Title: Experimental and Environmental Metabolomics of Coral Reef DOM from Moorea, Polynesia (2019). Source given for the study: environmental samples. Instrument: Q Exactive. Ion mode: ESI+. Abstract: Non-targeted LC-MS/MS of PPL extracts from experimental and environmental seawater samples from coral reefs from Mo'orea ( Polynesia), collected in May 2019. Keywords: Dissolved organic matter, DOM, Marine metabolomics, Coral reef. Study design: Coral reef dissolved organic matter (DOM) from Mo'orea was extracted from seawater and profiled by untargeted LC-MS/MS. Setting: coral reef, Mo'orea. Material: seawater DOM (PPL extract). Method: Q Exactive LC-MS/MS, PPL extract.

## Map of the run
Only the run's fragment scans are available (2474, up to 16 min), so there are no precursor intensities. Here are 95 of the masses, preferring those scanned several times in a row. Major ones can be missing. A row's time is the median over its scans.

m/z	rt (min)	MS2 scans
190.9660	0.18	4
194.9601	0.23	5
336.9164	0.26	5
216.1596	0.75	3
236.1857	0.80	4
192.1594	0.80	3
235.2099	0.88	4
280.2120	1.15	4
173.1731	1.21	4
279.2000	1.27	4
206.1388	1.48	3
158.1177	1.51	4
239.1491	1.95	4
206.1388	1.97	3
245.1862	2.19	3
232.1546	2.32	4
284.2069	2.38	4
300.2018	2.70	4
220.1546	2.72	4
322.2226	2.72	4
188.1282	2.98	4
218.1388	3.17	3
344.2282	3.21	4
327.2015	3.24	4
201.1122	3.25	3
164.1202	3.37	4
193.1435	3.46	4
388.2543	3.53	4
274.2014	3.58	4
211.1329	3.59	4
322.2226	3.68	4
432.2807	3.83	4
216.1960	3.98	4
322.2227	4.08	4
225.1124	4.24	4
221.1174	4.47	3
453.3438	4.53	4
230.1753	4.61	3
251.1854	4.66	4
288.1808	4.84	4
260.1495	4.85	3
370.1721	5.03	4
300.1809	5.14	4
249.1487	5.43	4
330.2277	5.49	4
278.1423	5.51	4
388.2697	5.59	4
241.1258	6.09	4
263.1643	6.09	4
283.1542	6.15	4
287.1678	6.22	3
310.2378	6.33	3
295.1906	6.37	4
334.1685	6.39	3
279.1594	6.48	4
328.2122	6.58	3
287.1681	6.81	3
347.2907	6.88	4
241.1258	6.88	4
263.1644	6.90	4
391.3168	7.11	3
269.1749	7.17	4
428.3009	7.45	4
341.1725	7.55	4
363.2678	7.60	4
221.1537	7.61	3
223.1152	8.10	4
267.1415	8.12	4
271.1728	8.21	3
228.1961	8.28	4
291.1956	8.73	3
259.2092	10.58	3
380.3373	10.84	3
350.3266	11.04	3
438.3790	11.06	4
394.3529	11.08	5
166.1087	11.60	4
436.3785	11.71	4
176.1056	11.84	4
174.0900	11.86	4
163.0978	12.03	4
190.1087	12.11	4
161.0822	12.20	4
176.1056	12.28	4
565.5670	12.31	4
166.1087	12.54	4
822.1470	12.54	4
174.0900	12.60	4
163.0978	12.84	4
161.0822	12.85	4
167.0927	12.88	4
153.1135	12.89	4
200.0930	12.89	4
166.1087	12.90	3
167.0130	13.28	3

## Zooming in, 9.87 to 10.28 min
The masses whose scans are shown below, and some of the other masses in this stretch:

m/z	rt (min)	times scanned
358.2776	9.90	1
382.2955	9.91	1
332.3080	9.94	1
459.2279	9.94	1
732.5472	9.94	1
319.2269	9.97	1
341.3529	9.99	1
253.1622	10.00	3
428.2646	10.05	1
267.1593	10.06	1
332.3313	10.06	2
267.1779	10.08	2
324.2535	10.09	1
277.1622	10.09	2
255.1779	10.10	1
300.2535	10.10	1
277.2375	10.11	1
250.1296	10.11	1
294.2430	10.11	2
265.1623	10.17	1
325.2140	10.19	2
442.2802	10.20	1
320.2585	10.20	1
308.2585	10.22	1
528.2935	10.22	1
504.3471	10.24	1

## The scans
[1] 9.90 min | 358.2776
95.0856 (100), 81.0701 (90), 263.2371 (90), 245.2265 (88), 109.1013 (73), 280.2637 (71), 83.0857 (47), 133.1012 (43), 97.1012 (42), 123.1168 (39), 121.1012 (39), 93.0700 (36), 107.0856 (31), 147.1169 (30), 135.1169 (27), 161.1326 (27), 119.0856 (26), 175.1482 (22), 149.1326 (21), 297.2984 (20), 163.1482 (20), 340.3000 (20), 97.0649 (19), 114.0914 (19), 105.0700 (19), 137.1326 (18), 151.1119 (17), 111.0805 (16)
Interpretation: Fragments with one fitting formula: 133.1012 C10H13+, 109.1013 C8H13+, 95.0856 C7H11+, 83.0857 C6H11+, 81.0701 C6H9+. Candidate ion formulas, none certain: C20H40NO2S+ 0.85. The first would be C20H39NO2S as [M+H]+.

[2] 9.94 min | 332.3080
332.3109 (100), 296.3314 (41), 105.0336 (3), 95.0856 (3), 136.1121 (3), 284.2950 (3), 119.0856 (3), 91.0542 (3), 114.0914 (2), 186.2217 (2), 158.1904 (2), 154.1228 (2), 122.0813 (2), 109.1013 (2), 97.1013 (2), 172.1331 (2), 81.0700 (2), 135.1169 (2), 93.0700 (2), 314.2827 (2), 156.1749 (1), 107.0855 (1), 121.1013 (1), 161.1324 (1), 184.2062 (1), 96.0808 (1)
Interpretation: Losses from the precursor: HCl to 296.3314. Fragments with one fitting formula: 136.1121 C9H14N+, 119.0856 C9H11+, 114.0914 C6H12NO+, 95.0856 C7H11+, 91.0542 C7H7+.

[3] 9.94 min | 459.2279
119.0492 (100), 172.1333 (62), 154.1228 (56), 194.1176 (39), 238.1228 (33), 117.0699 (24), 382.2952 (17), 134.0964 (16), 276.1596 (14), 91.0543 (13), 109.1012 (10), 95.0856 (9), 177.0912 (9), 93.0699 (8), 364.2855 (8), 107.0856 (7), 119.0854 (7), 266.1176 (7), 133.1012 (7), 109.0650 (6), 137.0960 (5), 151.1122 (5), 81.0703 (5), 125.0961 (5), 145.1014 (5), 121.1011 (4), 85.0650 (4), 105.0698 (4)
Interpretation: Fragments: 172.1333 C9H18NO2+, 154.1228 C9H16NO+, 119.0492 C8H7O+. Ion C28H31N2O4+, likely [M+H]+ of C28H30N2O4; structure open. (p = 1.00) Likely class: Carboxylic acids and derivatives.

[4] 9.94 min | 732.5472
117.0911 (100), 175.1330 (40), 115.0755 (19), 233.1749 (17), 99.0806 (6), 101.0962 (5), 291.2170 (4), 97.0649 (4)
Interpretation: [M+NH4]+ of C36H74O13; best candidate, uncertain: PPG (12), CC(O)COC(C)COC(C)COC(C)COC(C)COC(C)COC(C)COC(C)COC(C)COC(C)COC(C)COC(C)CO. (p = 0.68). Likely class: Organooxygen compounds.
Ranked candidates for C36H74O13 [M+NH4]+:
PPG (12), CC(O)COC(C)COC(C)COC(C)COC(C)COC(C)COC(C)COC(C)COC(C)COC(C)COC(C)COC(C)CO: 68%
OCCCOCCCOCCCOCCCOCCCOCCCOCCCOCCCOCCCOCCCOCCCOCCCO: 5%
not listed: 27%

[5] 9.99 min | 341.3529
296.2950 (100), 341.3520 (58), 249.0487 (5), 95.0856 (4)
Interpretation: Losses from the precursor: C2H7N to 296.2950. [M+H]+ of C21H44N2O; a weak lead is N-[3-(dimethylamino)propyl]hexadecanamide, CCCCCCCCCCCCCCCC(=O)NCCCN(C)C or something close to it. (p = 0.57)

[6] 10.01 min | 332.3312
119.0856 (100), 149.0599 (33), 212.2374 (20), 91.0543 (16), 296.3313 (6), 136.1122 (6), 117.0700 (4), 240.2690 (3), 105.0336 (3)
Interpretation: Fragments with one fitting formula: 136.1122 C9H14N+, 119.0856 C9H11+, 91.0543 C7H7+.

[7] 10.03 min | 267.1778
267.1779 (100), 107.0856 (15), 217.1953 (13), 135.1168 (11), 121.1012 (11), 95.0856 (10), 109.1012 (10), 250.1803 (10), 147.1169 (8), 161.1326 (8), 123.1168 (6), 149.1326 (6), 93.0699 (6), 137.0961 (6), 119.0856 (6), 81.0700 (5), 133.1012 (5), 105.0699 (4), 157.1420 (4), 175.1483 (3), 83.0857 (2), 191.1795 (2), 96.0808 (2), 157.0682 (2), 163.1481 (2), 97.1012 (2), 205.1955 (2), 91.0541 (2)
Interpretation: Ion formula probably C16H27OS+. This scan alone may not settle the call. (p = 0.81)

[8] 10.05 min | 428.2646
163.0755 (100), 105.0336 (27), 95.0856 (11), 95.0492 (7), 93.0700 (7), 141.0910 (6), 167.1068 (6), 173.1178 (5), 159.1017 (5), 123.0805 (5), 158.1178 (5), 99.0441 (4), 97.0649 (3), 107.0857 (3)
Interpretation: Ion formula probably C22H38NO7+. This scan alone may not settle the call. (p = 0.71)

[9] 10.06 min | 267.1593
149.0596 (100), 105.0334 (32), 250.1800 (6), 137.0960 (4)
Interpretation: [M+H]+ of C15H22O4; best candidate, uncertain: 2-(2-butoxyethoxy)ethyl benzoate, CCCCOCCOCCOC(=O)c1ccccc1. (p = 0.70).
Ranked candidates for C15H22O4 [M+H]+:
2-(2-butoxyethoxy)ethyl benzoate, CCCCOCCOCCOC(=O)c1ccccc1: 70%
not listed: 30%

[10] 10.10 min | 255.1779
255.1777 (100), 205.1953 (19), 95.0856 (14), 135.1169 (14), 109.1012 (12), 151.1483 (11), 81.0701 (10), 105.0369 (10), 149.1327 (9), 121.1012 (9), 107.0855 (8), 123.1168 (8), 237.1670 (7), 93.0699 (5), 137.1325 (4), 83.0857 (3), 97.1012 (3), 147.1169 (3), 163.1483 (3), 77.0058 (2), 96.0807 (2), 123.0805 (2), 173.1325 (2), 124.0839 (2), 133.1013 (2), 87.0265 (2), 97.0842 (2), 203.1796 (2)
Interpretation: Losses from the precursor: H2O to 237.1670. Ion formula probably C15H27OS+. (p = 0.76)

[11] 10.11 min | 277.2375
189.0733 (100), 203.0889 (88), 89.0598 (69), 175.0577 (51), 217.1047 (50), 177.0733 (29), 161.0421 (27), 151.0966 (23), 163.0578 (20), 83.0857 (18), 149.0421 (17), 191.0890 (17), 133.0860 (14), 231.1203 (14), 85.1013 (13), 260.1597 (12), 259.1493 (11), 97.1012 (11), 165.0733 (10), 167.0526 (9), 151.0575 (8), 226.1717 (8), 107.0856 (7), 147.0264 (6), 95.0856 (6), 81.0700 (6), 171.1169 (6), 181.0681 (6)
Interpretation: Ion C15H33O4+, likely [M+H]+ of C15H32O4; structure open.

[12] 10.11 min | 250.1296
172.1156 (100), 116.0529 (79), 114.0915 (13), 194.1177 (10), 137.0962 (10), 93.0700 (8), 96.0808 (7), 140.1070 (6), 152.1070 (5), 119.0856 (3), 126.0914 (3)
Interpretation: Fragments with one fitting formula: 140.1070 C8H14NO+, 114.0915 C6H12NO+, 96.0808 C6H10N+, 93.0700 C7H9+. Candidate ion formulas, none certain: C11H24NOS2+ 0.68. The first would be C11H23NOS2 as [M+H]+.

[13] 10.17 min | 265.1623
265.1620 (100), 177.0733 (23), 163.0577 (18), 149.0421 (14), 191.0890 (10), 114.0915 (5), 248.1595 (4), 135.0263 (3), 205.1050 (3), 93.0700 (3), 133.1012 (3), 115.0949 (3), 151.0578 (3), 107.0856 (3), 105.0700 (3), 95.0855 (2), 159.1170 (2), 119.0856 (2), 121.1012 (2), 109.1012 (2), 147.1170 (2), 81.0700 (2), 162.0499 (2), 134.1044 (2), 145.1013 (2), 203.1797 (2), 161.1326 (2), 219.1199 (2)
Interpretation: Assigned ions: 205.1050 C13H17S+, 191.0890 C12H15S+, 177.0733 C11H13S+, 163.0577 C10H11S+, 149.0421 C9H9S+, 135.0263 C8H7S+. Ion formula probably C16H25OS+. (p = 0.89)

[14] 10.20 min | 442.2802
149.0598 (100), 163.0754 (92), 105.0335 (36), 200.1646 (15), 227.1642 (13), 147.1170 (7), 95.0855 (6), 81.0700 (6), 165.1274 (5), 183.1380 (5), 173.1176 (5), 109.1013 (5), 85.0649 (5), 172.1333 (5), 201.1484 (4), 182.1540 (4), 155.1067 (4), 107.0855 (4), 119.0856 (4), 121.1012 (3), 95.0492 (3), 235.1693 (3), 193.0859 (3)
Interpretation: Ion formula probably C23H40NO7+. (p = 0.84)

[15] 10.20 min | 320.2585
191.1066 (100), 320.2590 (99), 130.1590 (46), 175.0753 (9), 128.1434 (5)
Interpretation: Ion formula probably C20H34NO2+. This scan alone may not settle the call. (p = 0.70)

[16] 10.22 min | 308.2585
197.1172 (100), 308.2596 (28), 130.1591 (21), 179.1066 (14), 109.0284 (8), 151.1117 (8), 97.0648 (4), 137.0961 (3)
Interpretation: Ion formula probably C19H34NO2+. This scan alone may not settle the call. Much of the strong signal is not assigned to this ion.

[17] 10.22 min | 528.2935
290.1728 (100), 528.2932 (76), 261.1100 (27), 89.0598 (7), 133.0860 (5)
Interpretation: Fragment formulas: 290.1728 C15H25NNaO3+, 261.1100 C13H18NaO4+. Ion C28H43NNaO7+, likely [M+Na]+ of C28H43NO7; structure open. (p = 0.77)

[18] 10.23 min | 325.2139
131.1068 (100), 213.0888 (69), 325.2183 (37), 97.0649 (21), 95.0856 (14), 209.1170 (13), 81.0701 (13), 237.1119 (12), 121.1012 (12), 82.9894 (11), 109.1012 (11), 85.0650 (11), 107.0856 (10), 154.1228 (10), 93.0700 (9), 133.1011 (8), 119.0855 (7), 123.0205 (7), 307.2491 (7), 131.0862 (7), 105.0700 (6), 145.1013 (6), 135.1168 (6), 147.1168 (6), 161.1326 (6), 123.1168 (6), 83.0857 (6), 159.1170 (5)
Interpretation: Fragments with one fitting formula: 131.1068 C7H15O2+, 121.1012 C9H13+, 97.0649 C6H9O+, 95.0856 C7H11+, 81.0701 C6H9+. Candidate ion formulas, none certain: C15H34O5P+ 0.15.

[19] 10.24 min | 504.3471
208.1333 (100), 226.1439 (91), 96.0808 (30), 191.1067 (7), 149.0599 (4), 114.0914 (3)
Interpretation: Fragments with one fitting formula: 96.0808 C6H10N+. Candidate ion formulas, none certain: C33H46NO3+ 0.90.

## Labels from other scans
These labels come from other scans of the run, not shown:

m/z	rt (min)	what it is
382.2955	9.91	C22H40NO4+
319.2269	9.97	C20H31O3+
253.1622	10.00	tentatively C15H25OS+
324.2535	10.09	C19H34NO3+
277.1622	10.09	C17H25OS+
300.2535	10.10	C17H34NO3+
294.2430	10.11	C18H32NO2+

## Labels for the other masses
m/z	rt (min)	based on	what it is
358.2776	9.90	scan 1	unknown
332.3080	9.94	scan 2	unknown
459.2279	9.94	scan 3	probably C28H30N2O4 [M+H]+
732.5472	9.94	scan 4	tentatively PPG (12), C36H74O13 [M+NH4]+, usually a lab contaminant
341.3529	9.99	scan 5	tentatively N-[3-(dimethylamino)propyl]hexadecanamide or an isomer, C21H44N2O [M+H]+, usually a lab contaminant
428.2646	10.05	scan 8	tentatively C22H38NO7+
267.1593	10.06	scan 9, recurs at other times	tentatively 2-(2-butoxyethoxy)ethyl benzoate, C15H22O4 [M+H]+, usually a lab contaminant (perhaps background, or a peak's tail)
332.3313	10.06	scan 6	unknown
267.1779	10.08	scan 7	tentatively C16H27OS+
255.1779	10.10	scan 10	tentatively C15H27OS+
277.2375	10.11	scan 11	probably C15H32O4 [M+H]+
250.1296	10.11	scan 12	unknown
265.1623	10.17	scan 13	tentatively C16H25OS+
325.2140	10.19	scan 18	unknown
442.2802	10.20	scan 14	tentatively C23H40NO7+
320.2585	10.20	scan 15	tentatively C20H34NO2+
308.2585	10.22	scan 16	tentatively C19H34NO2+ (the spectrum may be mixed)
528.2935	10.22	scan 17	probably C28H43NO7 [M+Na]+
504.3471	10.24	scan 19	unknown